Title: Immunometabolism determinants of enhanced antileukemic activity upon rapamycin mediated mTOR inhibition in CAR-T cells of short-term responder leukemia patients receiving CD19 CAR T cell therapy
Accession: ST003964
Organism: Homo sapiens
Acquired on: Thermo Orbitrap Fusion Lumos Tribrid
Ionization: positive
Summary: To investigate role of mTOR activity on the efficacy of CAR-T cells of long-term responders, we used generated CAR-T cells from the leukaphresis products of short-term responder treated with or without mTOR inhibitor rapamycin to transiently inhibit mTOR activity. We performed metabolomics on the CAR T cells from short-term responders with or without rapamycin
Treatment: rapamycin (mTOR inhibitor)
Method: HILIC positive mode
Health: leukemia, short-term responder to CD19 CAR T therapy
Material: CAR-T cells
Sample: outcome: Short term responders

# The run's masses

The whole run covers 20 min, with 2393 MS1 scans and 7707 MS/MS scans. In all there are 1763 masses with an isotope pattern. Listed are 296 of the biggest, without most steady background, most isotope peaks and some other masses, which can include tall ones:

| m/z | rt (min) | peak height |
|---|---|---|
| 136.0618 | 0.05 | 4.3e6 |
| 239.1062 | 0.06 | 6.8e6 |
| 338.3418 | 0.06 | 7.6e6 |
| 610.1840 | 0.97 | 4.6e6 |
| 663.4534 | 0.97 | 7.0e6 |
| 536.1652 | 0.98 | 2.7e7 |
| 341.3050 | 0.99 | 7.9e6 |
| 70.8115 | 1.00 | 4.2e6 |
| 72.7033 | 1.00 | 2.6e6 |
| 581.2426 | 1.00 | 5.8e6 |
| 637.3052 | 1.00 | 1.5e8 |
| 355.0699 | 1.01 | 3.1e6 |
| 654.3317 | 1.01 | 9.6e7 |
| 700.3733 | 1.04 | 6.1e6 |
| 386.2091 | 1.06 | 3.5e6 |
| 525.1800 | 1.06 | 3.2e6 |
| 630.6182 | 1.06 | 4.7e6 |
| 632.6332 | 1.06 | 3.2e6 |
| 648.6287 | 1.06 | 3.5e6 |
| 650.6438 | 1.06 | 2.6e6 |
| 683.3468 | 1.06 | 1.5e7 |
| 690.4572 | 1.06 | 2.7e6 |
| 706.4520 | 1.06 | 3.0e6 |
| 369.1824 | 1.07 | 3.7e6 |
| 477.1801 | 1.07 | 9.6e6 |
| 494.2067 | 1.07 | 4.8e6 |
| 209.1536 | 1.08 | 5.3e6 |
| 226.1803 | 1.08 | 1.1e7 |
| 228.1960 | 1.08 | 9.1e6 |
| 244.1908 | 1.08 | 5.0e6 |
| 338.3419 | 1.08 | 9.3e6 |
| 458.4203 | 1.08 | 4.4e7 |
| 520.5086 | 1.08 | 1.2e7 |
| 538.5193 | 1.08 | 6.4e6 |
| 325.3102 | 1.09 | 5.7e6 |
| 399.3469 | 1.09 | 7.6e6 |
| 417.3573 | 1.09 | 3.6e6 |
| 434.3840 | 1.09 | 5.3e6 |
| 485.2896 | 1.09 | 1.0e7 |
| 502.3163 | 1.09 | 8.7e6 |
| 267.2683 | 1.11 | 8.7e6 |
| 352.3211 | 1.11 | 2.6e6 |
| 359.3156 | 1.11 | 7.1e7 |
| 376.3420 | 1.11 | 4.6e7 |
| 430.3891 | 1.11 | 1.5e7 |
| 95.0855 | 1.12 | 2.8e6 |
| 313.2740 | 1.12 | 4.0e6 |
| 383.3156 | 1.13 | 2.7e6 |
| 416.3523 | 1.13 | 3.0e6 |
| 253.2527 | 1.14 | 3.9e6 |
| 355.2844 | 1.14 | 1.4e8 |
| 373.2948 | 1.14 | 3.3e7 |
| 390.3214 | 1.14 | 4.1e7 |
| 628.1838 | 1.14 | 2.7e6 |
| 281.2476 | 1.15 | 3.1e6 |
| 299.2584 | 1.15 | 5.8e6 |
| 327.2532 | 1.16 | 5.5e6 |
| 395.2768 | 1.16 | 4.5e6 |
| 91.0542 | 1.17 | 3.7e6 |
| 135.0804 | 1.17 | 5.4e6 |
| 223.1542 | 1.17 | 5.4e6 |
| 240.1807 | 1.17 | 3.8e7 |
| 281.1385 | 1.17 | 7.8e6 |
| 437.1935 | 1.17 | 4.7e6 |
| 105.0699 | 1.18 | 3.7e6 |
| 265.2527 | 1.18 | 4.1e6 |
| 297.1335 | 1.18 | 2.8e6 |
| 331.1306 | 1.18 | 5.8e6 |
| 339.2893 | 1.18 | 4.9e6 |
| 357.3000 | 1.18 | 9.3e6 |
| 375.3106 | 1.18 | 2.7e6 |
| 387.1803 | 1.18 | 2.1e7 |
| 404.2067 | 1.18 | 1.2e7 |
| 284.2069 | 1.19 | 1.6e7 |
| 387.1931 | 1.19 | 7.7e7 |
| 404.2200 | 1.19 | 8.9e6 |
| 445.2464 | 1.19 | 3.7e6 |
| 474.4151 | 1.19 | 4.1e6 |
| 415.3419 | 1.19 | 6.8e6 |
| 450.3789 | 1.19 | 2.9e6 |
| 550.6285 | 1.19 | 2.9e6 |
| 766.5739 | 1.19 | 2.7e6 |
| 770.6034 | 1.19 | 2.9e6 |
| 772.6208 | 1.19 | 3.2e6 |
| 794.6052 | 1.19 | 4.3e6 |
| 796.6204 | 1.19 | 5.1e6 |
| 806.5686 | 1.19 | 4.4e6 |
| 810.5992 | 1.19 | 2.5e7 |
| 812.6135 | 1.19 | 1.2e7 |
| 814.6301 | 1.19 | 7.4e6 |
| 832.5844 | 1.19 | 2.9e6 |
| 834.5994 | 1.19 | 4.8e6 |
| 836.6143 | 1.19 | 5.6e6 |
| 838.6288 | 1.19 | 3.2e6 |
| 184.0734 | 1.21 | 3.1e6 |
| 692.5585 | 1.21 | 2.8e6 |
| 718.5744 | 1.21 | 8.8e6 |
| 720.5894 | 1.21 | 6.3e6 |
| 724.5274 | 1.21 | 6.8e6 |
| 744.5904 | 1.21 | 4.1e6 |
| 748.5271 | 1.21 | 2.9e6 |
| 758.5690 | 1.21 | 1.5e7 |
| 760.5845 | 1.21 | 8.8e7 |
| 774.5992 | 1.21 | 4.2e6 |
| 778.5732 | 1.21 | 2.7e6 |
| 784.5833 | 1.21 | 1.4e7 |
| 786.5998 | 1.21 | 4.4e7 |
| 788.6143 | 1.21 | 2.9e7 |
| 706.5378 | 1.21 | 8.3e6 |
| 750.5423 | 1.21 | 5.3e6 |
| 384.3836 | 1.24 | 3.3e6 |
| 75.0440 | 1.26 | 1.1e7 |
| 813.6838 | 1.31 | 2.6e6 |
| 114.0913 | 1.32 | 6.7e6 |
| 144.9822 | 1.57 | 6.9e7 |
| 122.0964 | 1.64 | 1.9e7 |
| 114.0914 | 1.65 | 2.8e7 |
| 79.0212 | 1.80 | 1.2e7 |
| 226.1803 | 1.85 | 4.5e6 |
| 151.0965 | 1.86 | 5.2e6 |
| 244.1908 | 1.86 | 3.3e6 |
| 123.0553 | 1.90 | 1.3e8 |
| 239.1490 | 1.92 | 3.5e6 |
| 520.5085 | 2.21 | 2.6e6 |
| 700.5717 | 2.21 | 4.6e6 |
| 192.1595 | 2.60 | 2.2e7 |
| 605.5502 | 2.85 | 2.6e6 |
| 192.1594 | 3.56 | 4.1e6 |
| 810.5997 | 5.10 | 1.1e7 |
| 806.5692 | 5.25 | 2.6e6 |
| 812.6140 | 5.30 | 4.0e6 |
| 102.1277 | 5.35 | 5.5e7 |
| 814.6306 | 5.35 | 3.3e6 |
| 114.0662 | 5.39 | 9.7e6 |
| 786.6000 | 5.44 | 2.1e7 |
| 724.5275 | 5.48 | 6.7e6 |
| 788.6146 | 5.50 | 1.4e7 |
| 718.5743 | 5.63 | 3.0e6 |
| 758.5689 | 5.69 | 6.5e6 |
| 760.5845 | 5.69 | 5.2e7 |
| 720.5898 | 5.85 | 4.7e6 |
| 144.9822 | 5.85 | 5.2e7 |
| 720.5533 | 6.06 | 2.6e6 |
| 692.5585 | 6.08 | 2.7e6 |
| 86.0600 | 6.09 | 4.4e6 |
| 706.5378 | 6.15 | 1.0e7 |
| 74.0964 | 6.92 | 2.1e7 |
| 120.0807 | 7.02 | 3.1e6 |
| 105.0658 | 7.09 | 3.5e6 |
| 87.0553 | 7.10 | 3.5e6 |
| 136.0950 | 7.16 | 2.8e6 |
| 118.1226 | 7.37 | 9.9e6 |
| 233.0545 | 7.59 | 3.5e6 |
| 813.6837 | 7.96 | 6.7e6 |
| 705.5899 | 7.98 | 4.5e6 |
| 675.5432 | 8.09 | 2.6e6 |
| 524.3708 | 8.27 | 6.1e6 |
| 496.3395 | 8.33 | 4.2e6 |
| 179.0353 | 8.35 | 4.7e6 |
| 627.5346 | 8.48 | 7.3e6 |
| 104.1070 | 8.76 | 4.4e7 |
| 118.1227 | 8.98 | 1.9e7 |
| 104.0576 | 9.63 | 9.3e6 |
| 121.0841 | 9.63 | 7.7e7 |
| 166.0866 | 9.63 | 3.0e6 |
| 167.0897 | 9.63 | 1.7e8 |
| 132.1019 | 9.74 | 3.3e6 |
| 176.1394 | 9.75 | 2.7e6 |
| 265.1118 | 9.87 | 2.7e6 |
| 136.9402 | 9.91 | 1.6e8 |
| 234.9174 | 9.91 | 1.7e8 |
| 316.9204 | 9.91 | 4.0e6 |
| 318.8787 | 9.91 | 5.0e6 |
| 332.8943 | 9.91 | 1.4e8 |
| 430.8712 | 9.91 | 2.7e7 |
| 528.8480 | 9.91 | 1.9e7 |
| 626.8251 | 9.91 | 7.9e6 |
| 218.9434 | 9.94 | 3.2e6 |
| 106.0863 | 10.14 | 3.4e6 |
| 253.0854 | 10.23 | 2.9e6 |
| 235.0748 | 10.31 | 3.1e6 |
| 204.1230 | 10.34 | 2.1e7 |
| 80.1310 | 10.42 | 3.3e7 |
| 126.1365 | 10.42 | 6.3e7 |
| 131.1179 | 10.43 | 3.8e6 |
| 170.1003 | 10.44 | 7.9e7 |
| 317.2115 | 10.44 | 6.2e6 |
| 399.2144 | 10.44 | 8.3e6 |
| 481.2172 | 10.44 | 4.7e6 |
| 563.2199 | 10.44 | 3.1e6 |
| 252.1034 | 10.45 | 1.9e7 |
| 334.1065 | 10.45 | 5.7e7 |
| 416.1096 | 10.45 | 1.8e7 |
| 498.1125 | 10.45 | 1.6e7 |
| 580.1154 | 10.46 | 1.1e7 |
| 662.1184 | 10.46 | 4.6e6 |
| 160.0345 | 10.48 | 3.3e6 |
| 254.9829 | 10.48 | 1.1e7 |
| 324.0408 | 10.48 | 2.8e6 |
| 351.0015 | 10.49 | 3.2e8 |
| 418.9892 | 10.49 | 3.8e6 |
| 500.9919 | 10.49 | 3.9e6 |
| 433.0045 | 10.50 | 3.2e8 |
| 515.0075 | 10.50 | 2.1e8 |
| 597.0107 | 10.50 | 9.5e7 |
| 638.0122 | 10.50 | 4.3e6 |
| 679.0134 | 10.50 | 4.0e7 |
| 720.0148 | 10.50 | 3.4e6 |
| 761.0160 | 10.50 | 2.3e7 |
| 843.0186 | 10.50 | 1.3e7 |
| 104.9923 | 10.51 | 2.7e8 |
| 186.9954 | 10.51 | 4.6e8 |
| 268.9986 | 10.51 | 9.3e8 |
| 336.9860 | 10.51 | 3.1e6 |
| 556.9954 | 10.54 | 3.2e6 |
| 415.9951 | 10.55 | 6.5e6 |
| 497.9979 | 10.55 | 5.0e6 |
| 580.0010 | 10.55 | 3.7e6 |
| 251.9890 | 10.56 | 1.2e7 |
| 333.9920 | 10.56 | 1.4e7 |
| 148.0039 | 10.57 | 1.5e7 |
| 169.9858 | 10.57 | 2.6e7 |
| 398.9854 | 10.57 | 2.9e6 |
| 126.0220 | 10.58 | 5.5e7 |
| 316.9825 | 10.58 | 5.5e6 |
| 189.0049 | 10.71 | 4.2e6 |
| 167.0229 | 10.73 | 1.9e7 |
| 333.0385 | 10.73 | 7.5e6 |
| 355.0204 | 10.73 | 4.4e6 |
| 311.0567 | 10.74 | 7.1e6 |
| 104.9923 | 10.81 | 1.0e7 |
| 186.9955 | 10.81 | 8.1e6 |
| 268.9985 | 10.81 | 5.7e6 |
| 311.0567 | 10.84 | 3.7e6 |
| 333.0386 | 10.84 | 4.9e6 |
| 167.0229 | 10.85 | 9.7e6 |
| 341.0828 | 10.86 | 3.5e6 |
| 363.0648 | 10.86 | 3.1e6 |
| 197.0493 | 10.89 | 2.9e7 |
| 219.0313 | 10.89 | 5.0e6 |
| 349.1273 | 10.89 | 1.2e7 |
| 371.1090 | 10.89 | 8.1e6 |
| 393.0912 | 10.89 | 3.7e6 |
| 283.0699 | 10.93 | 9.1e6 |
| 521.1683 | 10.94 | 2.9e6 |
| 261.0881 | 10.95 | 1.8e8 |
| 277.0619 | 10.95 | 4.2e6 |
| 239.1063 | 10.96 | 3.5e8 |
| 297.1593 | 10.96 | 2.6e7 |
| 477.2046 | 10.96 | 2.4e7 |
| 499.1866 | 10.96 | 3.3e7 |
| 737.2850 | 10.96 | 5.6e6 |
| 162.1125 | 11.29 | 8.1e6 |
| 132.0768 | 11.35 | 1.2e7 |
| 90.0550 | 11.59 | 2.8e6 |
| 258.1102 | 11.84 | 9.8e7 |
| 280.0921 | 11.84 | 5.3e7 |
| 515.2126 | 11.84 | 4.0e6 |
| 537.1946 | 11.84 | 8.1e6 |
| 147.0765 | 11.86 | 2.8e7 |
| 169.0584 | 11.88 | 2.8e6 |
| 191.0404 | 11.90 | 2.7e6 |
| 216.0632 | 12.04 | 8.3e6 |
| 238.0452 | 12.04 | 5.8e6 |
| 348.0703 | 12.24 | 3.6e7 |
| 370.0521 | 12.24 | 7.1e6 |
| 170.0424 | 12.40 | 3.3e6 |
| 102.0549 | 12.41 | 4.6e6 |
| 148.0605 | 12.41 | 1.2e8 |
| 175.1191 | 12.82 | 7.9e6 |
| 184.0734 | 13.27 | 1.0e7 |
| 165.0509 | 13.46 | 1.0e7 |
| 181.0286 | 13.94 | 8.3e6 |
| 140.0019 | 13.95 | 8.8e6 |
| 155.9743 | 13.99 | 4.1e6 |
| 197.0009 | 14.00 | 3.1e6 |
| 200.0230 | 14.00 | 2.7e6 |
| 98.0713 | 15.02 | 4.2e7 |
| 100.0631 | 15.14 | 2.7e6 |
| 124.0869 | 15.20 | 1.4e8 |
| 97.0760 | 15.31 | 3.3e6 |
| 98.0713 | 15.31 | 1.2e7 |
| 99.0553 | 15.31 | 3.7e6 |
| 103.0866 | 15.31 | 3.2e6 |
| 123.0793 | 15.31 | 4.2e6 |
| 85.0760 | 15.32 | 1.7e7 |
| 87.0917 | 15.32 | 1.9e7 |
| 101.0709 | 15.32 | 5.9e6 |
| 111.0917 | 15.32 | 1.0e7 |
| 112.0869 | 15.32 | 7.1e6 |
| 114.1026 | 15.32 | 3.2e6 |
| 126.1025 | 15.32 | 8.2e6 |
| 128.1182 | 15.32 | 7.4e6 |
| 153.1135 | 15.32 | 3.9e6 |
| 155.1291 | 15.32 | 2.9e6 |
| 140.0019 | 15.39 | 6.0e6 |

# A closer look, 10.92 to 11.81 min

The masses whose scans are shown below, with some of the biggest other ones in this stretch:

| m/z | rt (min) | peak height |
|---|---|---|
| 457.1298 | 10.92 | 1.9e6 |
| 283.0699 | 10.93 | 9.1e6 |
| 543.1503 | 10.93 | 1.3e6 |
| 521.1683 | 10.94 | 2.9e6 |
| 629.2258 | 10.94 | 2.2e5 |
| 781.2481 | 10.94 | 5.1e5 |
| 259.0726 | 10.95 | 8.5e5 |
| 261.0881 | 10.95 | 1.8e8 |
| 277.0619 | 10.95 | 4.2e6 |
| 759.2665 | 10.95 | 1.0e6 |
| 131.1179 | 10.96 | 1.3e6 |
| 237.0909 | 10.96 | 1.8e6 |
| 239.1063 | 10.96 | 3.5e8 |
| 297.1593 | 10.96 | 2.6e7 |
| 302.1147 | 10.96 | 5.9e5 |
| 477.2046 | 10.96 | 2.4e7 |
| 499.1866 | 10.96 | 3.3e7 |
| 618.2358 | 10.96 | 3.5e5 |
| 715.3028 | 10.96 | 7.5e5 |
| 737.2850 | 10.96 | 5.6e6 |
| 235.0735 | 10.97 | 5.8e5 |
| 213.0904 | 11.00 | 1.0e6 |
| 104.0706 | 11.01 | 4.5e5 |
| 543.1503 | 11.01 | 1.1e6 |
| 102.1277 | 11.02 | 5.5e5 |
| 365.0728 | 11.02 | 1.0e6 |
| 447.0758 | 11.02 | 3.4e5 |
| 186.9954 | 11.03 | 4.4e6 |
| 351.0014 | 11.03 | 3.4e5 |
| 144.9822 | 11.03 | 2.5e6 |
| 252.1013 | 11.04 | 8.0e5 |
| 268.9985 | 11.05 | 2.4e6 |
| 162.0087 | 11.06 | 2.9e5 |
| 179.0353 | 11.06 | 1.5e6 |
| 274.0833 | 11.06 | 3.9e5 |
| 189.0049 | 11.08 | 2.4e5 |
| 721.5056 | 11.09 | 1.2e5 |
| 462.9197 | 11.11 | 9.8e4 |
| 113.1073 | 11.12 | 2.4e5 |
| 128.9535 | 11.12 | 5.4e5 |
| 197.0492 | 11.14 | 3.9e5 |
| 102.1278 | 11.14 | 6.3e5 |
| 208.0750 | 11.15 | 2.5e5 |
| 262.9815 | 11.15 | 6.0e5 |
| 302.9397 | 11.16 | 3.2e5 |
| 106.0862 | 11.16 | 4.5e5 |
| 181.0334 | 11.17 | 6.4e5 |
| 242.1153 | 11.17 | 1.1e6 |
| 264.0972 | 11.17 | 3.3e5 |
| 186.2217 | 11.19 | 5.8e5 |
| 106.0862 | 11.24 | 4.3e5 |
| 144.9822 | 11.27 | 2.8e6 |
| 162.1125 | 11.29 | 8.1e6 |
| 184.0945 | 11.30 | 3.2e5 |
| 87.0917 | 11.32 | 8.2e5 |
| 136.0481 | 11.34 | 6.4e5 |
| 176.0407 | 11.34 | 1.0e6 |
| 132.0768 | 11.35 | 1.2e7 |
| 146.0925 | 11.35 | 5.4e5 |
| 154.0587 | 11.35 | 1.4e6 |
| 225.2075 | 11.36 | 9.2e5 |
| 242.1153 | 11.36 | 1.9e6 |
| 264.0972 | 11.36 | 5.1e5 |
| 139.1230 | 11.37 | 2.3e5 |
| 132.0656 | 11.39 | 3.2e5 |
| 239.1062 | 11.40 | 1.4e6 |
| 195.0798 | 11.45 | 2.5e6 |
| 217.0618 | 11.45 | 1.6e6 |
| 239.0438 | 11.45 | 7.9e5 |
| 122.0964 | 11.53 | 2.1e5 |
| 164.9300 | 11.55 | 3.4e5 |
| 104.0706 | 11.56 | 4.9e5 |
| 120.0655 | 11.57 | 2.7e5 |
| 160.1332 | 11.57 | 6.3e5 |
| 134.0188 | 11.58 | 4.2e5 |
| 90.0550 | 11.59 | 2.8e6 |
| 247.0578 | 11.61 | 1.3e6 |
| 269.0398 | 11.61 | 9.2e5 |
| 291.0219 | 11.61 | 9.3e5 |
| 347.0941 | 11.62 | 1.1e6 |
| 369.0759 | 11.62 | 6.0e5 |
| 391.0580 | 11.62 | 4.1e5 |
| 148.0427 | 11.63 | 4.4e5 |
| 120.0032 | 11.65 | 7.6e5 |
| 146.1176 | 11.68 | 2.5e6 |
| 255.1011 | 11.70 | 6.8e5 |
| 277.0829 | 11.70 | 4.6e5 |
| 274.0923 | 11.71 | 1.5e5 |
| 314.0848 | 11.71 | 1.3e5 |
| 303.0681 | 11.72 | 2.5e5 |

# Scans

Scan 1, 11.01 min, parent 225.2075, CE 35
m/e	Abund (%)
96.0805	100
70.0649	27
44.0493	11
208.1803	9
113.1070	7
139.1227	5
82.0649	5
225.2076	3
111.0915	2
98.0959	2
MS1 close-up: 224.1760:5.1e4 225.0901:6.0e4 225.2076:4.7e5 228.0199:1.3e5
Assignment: Ion C12H25N4+, likely [M+H]+ of C12H24N4; structure open.
Annotated peaks:
  225.2076 = C12H25N4+ precursor
  208.1803 = C12H22N3+
  139.1227 = C8H15N2+
  113.1070 = C6H13N2+
  96.0805 = C6H10N+
  82.0649 = C5H8N+
  70.0649 = C4H8N+
  44.0493 = C2H6N+
Ranked candidates for C12H24N4 [M+H]+:
  CC1CC2NC(C)NC3NC(C)CC(N1)C23, p=0.19
  5,12-dimethyl-1,4,8,11-tetrazacyclotetradeca-4,11-diene, CC1=NCCNCCC(C)=NCCNCC1, p=0.08
  CC1CC2NC(C)CC3NC(C)CC(N1)N32, p=0.07
  none of these, p=0.66

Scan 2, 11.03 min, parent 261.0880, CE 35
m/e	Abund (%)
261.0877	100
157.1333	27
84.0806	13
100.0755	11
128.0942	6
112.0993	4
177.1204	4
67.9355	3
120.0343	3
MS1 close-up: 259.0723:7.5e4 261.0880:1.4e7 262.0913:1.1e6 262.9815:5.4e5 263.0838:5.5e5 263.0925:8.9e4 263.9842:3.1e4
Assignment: C8H18N2O4S, seen as [M+Na]+; assigned to 4-(2-Hydroxyethyl)-1-piperazineethanesulfonic acid, O=S(=O)(O)CCN1CCN(CCO)CC1. Class: Diazinanes.
Annotated peaks:
  261.0877 = C8H18N2NaO4S+ precursor
  157.1333 = C8H17N2O+ (*CCN1CCN(CCO)CC1)
  100.0755 = C5H10NO+
  84.0806 = C5H10N+
Ranked candidates for C8H18N2O4S [M+Na]+:
  4-(2-Hydroxyethyl)-1-piperazineethanesulfonic acid, O=S(=O)(O)CCN1CCN(CCO)CC1, p=0.94
  none of these, p=0.06

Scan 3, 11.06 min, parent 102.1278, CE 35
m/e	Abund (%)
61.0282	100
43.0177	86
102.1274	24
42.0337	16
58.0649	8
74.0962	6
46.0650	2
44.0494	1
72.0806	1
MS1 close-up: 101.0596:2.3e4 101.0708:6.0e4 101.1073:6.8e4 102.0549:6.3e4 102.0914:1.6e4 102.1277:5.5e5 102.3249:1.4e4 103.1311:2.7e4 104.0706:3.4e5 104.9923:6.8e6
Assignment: Ion formula C6H16N+; adduct and structure open. Some main peaks are unassigned, so the spectrum may be mixed.

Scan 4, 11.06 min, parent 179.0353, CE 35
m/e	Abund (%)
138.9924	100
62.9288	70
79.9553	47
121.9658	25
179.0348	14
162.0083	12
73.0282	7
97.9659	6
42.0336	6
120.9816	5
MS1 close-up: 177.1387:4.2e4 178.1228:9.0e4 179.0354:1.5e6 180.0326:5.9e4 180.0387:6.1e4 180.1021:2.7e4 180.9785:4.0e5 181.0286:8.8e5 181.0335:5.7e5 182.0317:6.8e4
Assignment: Likely inorganic or metal-containing ion. This scan alone may not settle the call.

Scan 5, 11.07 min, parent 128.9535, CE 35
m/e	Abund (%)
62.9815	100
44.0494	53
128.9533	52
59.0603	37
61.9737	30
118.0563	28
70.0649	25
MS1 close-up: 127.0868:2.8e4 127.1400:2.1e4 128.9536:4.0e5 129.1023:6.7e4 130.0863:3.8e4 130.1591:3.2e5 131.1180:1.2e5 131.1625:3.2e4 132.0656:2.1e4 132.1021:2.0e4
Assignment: Formula: undetermined. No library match.

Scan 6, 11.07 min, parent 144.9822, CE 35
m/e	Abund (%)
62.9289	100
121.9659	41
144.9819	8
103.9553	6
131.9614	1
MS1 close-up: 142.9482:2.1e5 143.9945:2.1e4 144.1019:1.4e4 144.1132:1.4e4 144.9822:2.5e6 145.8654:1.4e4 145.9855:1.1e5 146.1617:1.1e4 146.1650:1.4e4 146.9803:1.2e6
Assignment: Likely inorganic or metal-containing ion.

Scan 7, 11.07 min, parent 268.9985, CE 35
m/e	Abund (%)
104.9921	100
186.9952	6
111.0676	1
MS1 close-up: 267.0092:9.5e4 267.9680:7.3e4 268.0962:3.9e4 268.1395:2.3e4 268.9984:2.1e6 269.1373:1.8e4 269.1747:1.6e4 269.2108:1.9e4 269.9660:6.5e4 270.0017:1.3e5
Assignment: Probably not a sample metabolite as such: salt cluster ion, C6H9O6Na4+. This scan alone may not settle the call.

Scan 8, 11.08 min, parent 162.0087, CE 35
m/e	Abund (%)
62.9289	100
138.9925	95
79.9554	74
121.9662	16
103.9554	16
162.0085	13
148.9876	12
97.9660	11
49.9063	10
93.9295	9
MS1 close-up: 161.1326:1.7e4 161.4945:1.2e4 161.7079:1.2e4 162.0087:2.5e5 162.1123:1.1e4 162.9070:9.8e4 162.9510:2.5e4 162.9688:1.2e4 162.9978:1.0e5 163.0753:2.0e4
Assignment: Likely inorganic or metal-containing ion.

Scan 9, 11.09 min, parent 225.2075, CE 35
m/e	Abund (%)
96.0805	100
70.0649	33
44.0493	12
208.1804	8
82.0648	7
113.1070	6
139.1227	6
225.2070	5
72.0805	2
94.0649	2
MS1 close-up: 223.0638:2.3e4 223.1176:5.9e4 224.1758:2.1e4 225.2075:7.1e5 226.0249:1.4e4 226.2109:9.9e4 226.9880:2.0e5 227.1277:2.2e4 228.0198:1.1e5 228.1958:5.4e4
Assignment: Ion C12H25N4+, likely [M+H]+ of C12H24N4; structure open.
Annotated peaks:
  225.2070 = C12H25N4+ precursor
  208.1804 = C12H22N3+
  139.1227 = C8H15N2+
  113.1070 = C6H13N2+
  96.0805 = C6H10N+
  82.0648 = C5H8N+
  70.0649 = C4H8N+
  44.0493 = C2H6N+
Ranked candidates for C12H24N4 [M+H]+:
  CC1CC2NC(C)NC3NC(C)CC(N1)C23, p=0.19
  5,12-dimethyl-1,4,8,11-tetrazacyclotetradeca-4,11-diene, CC1=NCCNCCC(C)=NCCNCC1, p=0.08
  CC1CC2NC(C)CC3NC(C)CC(N1)N32, p=0.07
  none of these, p=0.66

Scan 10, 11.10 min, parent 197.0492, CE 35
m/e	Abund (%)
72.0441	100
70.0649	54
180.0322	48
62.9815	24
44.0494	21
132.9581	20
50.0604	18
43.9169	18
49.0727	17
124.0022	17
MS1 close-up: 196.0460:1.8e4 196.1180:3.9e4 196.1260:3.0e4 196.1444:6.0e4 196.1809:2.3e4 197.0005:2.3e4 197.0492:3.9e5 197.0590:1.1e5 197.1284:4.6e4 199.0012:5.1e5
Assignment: Fragments with one fitting formula: 70.0649 C4H8N+, 44.0494 C2H6N+. Commonly read as 70.0649 (proline immonium), though other structures fit. Formula: undetermined. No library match.

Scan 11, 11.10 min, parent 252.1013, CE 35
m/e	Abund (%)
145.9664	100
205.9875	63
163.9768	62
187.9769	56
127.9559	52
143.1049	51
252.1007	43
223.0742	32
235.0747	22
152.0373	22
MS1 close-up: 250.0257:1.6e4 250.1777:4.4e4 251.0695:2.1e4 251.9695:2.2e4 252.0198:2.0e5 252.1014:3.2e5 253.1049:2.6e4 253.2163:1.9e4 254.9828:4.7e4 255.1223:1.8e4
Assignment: Precursor loses NH3 to 235.0747. Formula: undetermined. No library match.

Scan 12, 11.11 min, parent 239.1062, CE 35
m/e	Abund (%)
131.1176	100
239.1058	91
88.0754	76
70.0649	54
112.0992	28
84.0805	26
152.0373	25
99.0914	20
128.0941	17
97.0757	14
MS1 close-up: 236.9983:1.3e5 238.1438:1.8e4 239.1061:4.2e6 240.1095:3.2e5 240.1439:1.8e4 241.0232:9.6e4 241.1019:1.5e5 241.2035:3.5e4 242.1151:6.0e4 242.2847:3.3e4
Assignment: Appears at about the same time as scan 2, and together they fit one molecule, C8H18N2O4S, as [M+Na]+ there and [M+H]+ here. [M+H]+, C8H18N2O4S, C(CO)[NH+]1CCN(CCS(=O)(=O)[O-])CC1, 4-(2-Hydroxyethyl)-1-piperazineethanesulfonic acid [level 2]. Compound class: Diazinanes.
Annotated peaks:
  239.1058 = C8H19N2O4S+ precursor
  152.0373 = C4H10NO3S+
  131.1176 = C6H15N2O+
  99.0914 = C5H11N2+
  97.0757 = C5H9N2+
  88.0754 = C4H10NO+
  84.0805 = C5H10N+
  70.0649 = C4H8N+

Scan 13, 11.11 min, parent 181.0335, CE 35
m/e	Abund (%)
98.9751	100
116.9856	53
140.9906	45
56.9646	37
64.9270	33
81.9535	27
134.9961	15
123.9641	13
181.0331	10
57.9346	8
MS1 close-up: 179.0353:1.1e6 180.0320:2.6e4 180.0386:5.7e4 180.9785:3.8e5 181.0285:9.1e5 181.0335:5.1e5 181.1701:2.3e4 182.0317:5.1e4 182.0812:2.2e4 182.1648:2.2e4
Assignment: Likely inorganic or metal-containing ion. The spectrum may be mixed.

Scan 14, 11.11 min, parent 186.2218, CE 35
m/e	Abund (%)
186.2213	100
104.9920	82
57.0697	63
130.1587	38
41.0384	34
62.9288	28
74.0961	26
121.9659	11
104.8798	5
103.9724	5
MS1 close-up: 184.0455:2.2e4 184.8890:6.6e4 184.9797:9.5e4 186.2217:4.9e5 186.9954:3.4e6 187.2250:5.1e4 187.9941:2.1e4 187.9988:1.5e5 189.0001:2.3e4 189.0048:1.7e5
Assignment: Ion formula C12H28N+; adduct and structure open. Class: Organonitrogen compounds.
Annotated peaks:
  186.2213 = C12H28N+ precursor
  130.1587 = C8H20N+
  74.0961 = C4H12N+
  57.0697 = C4H9+
  41.0384 = C3H5+

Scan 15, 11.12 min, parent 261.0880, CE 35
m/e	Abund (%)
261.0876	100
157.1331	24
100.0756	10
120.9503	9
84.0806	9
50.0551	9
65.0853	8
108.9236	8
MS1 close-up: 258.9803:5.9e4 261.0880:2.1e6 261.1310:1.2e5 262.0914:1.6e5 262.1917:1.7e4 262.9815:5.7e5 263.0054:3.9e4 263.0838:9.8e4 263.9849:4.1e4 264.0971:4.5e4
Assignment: C8H18N2O4S, seen as [M+Na]+; assigned to 4-(2-Hydroxyethyl)-1-piperazineethanesulfonic acid, O=S(=O)(O)CCN1CCN(CCO)CC1. Class: Diazinanes. This scan alone may not settle the call.
Annotated peaks:
  261.0876 = C8H18N2NaO4S+ precursor
  157.1331 = C8H17N2O+ (*CCN1CCN(CCO)CC1)
  100.0756 = C5H10NO+
  84.0806 = C5H10N+
Ranked candidates for C8H18N2O4S [M+Na]+:
  4-(2-Hydroxyethyl)-1-piperazineethanesulfonic acid, O=S(=O)(O)CCN1CCN(CCO)CC1, p=0.91
  none of these, p=0.09

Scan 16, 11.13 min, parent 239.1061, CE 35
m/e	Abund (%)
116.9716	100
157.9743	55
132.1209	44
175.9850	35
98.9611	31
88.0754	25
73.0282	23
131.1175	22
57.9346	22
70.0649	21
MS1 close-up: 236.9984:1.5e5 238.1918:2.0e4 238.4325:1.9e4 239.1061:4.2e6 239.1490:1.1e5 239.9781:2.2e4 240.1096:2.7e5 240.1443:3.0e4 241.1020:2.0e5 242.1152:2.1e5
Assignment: Appears at about the same time as scan 2, and together they fit one molecule, C8H18N2O4S, as [M+Na]+ there and [M+H]+ here. That would make the ion C8H19N2O4S+.

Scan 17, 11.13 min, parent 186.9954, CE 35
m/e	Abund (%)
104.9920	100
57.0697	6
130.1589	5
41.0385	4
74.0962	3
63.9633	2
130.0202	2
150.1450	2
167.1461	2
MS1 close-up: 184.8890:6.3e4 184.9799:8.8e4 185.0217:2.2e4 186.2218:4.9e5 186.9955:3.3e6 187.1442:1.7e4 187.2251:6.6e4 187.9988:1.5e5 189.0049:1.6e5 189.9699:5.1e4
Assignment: Formula: undetermined. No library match.

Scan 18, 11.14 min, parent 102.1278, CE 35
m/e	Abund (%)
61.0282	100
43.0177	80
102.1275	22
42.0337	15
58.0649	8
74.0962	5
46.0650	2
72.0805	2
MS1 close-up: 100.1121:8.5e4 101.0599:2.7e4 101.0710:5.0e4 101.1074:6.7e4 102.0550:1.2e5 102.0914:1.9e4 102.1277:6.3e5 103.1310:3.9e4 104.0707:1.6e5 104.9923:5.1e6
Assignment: Ion formula C6H16N+; adduct and structure open. Some main peaks are unassigned, so the spectrum may be mixed.

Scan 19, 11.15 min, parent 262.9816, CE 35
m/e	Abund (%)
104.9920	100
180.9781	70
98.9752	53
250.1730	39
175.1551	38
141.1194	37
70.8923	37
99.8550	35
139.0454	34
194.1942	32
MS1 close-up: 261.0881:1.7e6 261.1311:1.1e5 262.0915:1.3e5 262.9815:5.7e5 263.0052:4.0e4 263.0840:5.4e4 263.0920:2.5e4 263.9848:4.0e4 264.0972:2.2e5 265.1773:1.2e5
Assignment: Likely inorganic or metal-containing ion. This scan alone may not settle the call.

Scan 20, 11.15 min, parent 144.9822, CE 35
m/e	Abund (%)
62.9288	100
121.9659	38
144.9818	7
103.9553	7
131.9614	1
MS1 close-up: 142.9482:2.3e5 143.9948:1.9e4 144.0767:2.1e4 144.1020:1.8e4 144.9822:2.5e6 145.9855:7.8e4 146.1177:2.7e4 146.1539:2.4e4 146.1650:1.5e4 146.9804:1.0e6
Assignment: Likely inorganic or metal-containing ion.

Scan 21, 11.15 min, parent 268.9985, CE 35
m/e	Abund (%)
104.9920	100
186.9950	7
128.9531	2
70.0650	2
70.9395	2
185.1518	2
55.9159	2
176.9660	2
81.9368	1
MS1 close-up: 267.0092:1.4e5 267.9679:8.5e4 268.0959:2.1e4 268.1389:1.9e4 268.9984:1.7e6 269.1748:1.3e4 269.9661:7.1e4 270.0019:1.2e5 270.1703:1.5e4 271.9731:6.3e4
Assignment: Probably not a sample metabolite as such: salt cluster ion, C6H9O6Na4+.

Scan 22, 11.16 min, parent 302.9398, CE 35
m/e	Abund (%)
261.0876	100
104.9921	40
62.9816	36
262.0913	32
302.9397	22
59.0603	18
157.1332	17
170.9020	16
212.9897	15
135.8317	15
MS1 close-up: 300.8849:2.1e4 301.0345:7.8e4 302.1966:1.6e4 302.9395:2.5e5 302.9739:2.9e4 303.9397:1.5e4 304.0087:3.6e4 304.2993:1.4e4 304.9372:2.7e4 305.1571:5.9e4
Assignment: Fragments with one fitting formula: 59.0603 C2H7N2+. Formula: undetermined. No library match.

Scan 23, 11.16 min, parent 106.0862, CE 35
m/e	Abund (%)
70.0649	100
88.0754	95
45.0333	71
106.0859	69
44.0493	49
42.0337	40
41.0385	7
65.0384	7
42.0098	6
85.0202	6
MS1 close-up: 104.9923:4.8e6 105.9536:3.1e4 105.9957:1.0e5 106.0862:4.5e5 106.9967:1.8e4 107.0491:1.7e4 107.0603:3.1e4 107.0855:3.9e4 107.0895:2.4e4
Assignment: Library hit: Diethanolamine; C4H11NO2; [M+H]+; OCCNCCO. Compound class: Organic nitrogen compounds / Organonitrogen compounds.
Annotated peaks:
  106.0859 = C4H12NO2+ precursor
  88.0754 = C4H10NO+
  70.0649 = C4H8N+
  45.0333 = C2H5O+
  44.0493 = C2H6N+
  42.0337 = C2H4N+
  41.0385 = C3H5+

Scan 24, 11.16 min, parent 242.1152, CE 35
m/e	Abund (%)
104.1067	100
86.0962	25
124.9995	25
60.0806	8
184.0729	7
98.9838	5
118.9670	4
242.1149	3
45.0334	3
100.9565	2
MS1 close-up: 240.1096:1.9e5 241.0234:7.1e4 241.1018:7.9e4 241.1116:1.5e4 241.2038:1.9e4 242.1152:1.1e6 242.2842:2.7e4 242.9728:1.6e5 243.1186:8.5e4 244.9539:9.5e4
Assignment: Ion formula C8H21NO5P+; adduct and structure open.
Annotated peaks:
  242.1149 = C8H21NO5P+ precursor
  184.0729 = C5H15NO4P+
  124.9995 = C2H6O4P+
  104.1067 = C5H14NO+
  98.9838 = H4O4P+
  86.0962 = C5H12N+
  60.0806 = C3H10N+
Ranked candidates:
  C[N+](C)(C)CCOP(=O)(O)OCCCO as [M+H]+, p=0.17
  CC(O)COP(=O)([O-])OCC[N+](C)(C)C as [M+H]+ (in silico), p=0.10
  CC(CO)OP(=O)([O-])OCC[N+](C)(C)C as [M+H]+ (in silico), p=0.05
  none of these, p=0.68

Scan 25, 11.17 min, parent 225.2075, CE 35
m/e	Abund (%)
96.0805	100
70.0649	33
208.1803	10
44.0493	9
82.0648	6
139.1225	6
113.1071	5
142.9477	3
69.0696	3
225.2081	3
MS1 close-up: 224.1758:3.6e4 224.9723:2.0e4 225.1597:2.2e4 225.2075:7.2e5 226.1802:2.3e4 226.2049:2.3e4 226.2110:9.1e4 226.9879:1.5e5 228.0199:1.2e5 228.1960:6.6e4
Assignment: Ion C12H25N4+, likely [M+H]+ of C12H24N4; structure open.
Annotated peaks:
  225.2081 = C12H25N4+ precursor
  208.1803 = C12H22N3+
  139.1225 = C8H15N2+
  113.1071 = C6H13N2+
  96.0805 = C6H10N+
  82.0648 = C5H8N+
  70.0649 = C4H8N+
  44.0493 = C2H6N+
Ranked candidates for C12H24N4 [M+H]+:
  CC1CC2NC(C)NC3NC(C)CC(N1)C23, p=0.19
  5,12-dimethyl-1,4,8,11-tetrazacyclotetradeca-4,11-diene, CC1=NCCNCCC(C)=NCCNCC1, p=0.08
  CC1CC2NC(C)CC3NC(C)CC(N1)N32, p=0.07
  none of these, p=0.66

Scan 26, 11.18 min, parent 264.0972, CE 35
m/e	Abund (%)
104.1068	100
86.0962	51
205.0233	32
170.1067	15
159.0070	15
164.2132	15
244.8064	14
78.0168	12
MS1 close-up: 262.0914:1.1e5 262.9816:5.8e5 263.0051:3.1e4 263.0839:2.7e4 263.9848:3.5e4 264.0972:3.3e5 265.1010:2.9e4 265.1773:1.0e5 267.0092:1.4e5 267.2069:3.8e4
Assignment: Best ion formula, uncertain: C8H20NNaO5P+.
Annotated peaks:
  205.0233 = C5H11NaO5P+
  104.1068 = C5H14NO+
  86.0962 = C5H12N+
Ranked candidates:
  CC(O)COP(=O)([O-])OCC[N+](C)(C)C as [M+Na]+ (in silico), p=0.08
  C[N+](C)(C)CCOP(=O)(O)OCCCO as [M+Na]+, p=0.08
  CC(CO)OP(=O)([O-])OCC[N+](C)(C)C as [M+Na]+ (in silico), p=0.04
  none of these, p=0.80

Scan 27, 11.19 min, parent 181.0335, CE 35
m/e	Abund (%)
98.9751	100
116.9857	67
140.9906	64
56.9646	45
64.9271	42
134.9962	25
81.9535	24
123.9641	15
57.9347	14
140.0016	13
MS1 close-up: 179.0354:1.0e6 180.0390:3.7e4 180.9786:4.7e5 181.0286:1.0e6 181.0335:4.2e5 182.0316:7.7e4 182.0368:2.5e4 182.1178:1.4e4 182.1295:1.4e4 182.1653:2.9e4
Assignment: Likely inorganic or metal-containing ion. The spectrum may be mixed.

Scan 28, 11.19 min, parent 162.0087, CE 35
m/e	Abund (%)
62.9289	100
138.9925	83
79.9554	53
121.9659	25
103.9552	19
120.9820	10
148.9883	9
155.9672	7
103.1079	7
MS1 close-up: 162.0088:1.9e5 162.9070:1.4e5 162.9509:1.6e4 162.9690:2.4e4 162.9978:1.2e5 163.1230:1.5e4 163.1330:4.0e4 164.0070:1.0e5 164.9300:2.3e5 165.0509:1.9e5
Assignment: Likely inorganic or metal-containing ion.

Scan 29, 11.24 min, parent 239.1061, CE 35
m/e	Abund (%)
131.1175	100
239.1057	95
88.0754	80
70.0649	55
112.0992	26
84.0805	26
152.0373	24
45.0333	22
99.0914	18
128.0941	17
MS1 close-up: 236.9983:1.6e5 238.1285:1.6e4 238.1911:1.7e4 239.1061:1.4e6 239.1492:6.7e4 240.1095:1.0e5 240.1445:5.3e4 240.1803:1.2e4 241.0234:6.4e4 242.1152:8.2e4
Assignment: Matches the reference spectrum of 4-(2-Hydroxyethyl)-1-piperazineethanesulfonic acid. Formula C8H18N2O4S, ion [M+H]+, structure O=S(=O)([O-])CCN1CC[NH+](CCO)CC1. Belongs to Organoheterocyclic compounds > Diazinanes.
Annotated peaks:
  239.1057 = C8H19N2O4S+ precursor
  152.0373 = C4H10NO3S+
  131.1175 = C6H15N2O+
  99.0914 = C5H11N2+
  88.0754 = C4H10NO+
  84.0805 = C5H10N+
  70.0649 = C4H8N+
  45.0333 = C2H5O+

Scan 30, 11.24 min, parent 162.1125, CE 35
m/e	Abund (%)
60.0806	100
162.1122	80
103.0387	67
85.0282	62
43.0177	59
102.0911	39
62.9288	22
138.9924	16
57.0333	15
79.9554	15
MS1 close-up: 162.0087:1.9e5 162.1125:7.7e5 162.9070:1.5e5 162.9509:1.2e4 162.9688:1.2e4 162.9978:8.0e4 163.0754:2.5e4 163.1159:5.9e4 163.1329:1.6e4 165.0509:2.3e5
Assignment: Ion formula C7H16NO3+; adduct and structure open. Class: Organonitrogen compounds.
Annotated peaks:
  162.1122 = C7H16NO3+ precursor
  103.0387 = C4H7O3+
  102.0911 = C5H12NO+
  85.0282 = C4H5O2+
  60.0806 = C3H10N+
  57.0333 = C3H5O+
  43.0177 = C2H3O+

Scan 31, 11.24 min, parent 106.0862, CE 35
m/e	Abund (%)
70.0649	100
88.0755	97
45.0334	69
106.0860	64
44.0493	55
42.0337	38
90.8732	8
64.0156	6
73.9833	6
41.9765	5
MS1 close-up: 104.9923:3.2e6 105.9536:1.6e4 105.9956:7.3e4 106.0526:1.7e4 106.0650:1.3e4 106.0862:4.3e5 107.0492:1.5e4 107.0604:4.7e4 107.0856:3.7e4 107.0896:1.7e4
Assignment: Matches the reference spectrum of Diethanolamine. Formula C4H11NO2, ion [M+H]+, structure OCCNCCO. Isomers are not excluded. (Organonitrogen compounds).
Annotated peaks:
  106.0860 = C4H12NO2+ precursor
  88.0755 = C4H10NO+
  70.0649 = C4H8N+
  45.0334 = C2H5O+
  44.0493 = C2H6N+
  42.0337 = C2H4N+

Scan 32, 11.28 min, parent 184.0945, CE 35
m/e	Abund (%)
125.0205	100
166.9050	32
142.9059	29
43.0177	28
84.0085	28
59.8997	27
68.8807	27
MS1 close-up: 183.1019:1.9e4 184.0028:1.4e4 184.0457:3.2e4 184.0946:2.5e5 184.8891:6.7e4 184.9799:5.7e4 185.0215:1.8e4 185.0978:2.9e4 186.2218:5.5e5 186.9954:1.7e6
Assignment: Ion formula C7H15NNaO3+; adduct and structure open. This ion alone may not settle the call.

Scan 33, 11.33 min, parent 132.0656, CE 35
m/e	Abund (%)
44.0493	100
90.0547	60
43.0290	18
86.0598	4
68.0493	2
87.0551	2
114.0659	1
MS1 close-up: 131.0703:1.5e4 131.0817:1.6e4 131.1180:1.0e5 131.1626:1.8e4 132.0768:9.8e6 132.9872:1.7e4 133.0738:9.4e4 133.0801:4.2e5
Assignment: Tentatively N-acetylalanine, CC(=O)NC(C)C(=O)O (C5H9NO3, [M+H]+). Class: Carboxylic acids and derivatives. The spectrum may be mixed.
Annotated peaks:
  90.0547 = C3H8NO2+
  44.0493 = C2H6N+
Ranked candidates for C5H9NO3 [M+H]+:
  N-acetylalanine, CC(=O)NC(C)C(=O)O, p=0.62
  none of these, p=0.38

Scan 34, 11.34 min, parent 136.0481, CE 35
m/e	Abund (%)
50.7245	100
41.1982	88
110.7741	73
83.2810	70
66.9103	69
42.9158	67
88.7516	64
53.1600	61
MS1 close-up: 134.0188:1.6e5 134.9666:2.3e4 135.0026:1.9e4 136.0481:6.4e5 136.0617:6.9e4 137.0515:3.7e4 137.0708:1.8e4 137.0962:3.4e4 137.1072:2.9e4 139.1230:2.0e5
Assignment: Best ion formula, uncertain: C4H7N3NaO+. This ion alone may not settle the call. Some main peaks are unassigned, so the spectrum may be mixed.

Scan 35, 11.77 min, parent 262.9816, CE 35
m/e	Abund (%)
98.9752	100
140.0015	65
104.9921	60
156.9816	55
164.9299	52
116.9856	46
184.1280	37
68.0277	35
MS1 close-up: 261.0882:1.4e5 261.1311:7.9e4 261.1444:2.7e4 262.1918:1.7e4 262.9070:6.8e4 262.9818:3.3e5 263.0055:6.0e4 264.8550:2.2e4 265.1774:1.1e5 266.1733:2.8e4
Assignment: Likely inorganic or metal-containing ion.

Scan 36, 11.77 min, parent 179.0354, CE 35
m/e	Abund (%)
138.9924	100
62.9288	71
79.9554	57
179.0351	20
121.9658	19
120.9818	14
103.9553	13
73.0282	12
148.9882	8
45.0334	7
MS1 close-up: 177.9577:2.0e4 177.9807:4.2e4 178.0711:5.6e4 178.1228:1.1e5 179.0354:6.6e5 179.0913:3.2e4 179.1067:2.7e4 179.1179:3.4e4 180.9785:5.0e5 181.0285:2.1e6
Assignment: Fragments with one fitting formula: 73.0282 C3H5O2+, 45.0334 C2H5O+. Formula: undetermined. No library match.

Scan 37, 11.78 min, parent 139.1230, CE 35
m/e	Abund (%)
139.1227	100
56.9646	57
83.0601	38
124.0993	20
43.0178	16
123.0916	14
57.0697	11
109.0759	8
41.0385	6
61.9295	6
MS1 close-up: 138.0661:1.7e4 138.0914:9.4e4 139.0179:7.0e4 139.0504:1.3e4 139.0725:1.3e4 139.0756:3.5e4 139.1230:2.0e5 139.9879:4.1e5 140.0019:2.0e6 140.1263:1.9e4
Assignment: Ion formula C8H15N2+; adduct and structure open.
Annotated peaks:
  139.1227 = C8H15N2+ precursor
  123.0916 = C7H11N2+
  109.0759 = C6H9N2+
  83.0601 = C4H7N2+
  57.0697 = C4H9+
  41.0385 = C3H5+

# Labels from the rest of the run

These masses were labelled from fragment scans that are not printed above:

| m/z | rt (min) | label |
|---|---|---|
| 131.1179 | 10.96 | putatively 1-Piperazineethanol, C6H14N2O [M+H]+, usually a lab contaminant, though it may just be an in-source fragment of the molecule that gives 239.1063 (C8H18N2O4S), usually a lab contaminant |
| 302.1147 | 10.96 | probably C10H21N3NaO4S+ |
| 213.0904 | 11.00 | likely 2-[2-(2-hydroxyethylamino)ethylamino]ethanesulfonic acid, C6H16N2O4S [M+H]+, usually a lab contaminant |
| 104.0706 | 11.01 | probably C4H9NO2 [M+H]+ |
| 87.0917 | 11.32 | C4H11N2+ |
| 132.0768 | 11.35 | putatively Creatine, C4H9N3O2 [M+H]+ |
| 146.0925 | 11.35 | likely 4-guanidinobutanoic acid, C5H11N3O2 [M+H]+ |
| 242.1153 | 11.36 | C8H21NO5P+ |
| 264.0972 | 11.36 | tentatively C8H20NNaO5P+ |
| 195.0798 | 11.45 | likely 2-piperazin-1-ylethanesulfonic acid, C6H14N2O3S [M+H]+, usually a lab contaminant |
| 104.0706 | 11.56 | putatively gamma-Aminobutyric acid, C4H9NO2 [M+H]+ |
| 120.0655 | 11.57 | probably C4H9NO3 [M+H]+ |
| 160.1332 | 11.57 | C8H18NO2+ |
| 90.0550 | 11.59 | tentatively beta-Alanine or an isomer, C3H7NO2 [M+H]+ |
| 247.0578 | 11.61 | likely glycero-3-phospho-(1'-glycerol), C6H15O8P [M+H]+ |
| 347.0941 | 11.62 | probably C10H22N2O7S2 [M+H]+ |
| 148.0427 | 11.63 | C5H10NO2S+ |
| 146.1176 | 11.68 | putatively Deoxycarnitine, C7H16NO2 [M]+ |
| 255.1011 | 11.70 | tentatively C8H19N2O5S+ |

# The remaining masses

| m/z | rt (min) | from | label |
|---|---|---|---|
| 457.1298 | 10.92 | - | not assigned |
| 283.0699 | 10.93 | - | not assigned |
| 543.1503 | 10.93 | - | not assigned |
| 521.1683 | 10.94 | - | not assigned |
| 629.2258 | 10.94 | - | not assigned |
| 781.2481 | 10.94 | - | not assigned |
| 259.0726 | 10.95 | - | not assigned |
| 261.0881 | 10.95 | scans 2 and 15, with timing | probably [M+Na]+ of the molecule that gives 239.1063 (C8H18N2O4S), usually a lab contaminant |
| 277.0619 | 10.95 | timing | probably [M+K]+ of the molecule that gives 239.1063 (C8H18N2O4S), usually a lab contaminant |
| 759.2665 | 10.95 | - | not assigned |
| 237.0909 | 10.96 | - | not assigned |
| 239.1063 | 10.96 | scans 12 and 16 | putatively 4-(2-Hydroxyethyl)-1-piperazineethanesulfonic acid, C8H18N2O4S [M+H]+, usually a lab contaminant |
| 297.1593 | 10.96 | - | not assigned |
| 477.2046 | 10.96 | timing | probably [2M+H]+ of the molecule that gives 239.1063 (C8H18N2O4S), usually a lab contaminant |
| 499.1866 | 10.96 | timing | probably [2M+Na]+ of the molecule that gives 239.1063 (C8H18N2O4S), usually a lab contaminant |
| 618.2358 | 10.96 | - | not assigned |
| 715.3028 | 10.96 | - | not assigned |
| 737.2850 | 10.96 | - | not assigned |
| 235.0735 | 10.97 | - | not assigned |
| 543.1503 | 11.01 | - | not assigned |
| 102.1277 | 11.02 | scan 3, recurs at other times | probably C6H16N+ (the spectrum may be mixed) (perhaps background, or a peak's tail) |
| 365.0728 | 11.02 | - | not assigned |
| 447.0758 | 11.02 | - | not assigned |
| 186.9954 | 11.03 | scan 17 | not assigned |
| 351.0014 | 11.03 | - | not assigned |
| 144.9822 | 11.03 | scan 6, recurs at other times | probably an inorganic or metal-containing ion (perhaps background, or a peak's tail) |
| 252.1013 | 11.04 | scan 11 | not assigned |
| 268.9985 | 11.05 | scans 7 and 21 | probably a salt cluster ion |
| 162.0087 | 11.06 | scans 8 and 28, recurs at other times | probably an inorganic or metal-containing ion (perhaps background, or a peak's tail) |
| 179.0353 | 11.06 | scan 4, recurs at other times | probably an inorganic or metal-containing ion (perhaps background, or a peak's tail) |
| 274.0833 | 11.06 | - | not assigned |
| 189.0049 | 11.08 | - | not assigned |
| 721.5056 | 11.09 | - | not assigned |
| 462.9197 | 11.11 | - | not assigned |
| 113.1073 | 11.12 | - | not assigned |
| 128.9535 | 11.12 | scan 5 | not assigned |
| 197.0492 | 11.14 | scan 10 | not assigned |
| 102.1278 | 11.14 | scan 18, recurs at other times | probably C6H16N+ (the spectrum may be mixed) (perhaps background, or a peak's tail) |
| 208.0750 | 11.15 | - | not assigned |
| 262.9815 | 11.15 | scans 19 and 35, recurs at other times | probably an inorganic or metal-containing ion (perhaps background, or a peak's tail) |
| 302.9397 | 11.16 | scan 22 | not assigned |
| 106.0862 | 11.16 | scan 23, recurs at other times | putatively Diethanolamine, C4H11NO2 [M+H]+, usually a lab contaminant (perhaps background, or a peak's tail) |
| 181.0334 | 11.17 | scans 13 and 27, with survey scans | probably an isotope peak of 179.0353 |
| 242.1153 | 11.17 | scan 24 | C8H21NO5P+ |
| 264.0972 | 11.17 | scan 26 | tentatively C8H20NNaO5P+ |
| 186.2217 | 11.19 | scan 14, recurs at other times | C12H28N+ (perhaps background, or a peak's tail) |
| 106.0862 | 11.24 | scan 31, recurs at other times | putatively Diethanolamine, C4H11NO2 [M+H]+, usually a lab contaminant (perhaps background, or a peak's tail) |
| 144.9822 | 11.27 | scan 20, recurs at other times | probably an inorganic or metal-containing ion (perhaps background, or a peak's tail) |
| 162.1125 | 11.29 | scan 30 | C7H16NO3+ |
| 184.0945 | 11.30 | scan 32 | probably C7H15NNaO3+ |
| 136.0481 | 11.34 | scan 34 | tentatively C4H7N3NaO+ (the spectrum may be mixed) |
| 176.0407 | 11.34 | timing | probably [M+2Na-H]+ of the molecule that gives 132.0768 (putatively Creatine) |
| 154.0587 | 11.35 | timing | probably [M+Na]+ of the molecule that gives 132.0768 (putatively Creatine) |
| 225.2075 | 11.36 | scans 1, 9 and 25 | probably C12H24N4 [M+H]+ |
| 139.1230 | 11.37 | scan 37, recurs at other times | C8H15N2+ (perhaps background, or a peak's tail) |
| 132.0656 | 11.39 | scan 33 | tentatively N-acetylalanine, C5H9NO3 [M+H]+ (the spectrum may be mixed) |
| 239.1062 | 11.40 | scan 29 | putatively 4-(2-Hydroxyethyl)-1-piperazineethanesulfonic acid, C8H18N2O4S [M+H]+, usually a lab contaminant |
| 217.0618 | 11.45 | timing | probably [M+Na]+ of the molecule that gives 195.0798 (likely 2-piperazin-1-ylethanesulfonic acid), usually a lab contaminant |
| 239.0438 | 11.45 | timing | probably [M+2Na-H]+ of the molecule that gives 195.0798 (likely 2-piperazin-1-ylethanesulfonic acid), usually a lab contaminant |
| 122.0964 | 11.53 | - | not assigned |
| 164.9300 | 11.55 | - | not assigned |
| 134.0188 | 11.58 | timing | probably [M+2Na-H]+ of the molecule that gives 90.0550 (tentatively beta-Alanine or an isomer) |
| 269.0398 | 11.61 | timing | probably [M+Na]+ of the molecule that gives 247.0578 (likely glycero-3-phospho-(1'-glycerol)) |
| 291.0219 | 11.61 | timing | probably [M+2Na-H]+ of the molecule that gives 247.0578 (likely glycero-3-phospho-(1'-glycerol)) |
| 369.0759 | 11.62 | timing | probably [M+Na]+ of the molecule that gives 347.0941 (C10H22N2O7S2) |
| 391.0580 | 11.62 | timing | probably [M+2Na-H]+ of the molecule that gives 347.0941 (C10H22N2O7S2) |
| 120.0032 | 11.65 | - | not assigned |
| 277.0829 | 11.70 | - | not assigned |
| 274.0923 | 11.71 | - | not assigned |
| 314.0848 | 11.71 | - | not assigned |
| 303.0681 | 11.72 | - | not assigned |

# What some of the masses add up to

- At 10.96 min, 5 masses probably come from one molecule, putatively 4-(2-Hydroxyethyl)-1-piperazineethanesulfonic acid (C8H18N2O4S), usually a lab contaminant: 239.1063 [M+H]+, 261.0881 [M+Na]+, 277.0619 [M+K]+, 477.2046 [2M+H]+ and 499.1866 [2M+Na]+.
- At 11.35 min, 3 masses probably come from one molecule, putatively Creatine (C4H9N3O2): 132.0768 [M+H]+, 154.0587 [M+Na]+ and 176.0407 [M+2Na-H]+.
- At 11.45 min, 3 masses probably come from one molecule, likely 2-piperazin-1-ylethanesulfonic acid (C6H14N2O3S), usually a lab contaminant: 195.0798 [M+H]+, 217.0618 [M+Na]+ and 239.0438 [M+2Na-H]+.
- At 11.59 min, 2 masses probably come from one molecule, tentatively beta-Alanine or an isomer (C3H7NO2): 90.0550 [M+H]+ and 134.0188 [M+2Na-H]+.
- At 11.61 min, 3 masses probably come from one molecule, likely glycero-3-phospho-(1'-glycerol) (C6H15O8P): 247.0578 [M+H]+, 269.0398 [M+Na]+ and 291.0219 [M+2Na-H]+.
- At 11.62 min, 3 masses probably come from one molecule, C10H22N2O7S2: 347.0941 [M+H]+, 369.0759 [M+Na]+ and 391.0580 [M+2Na-H]+.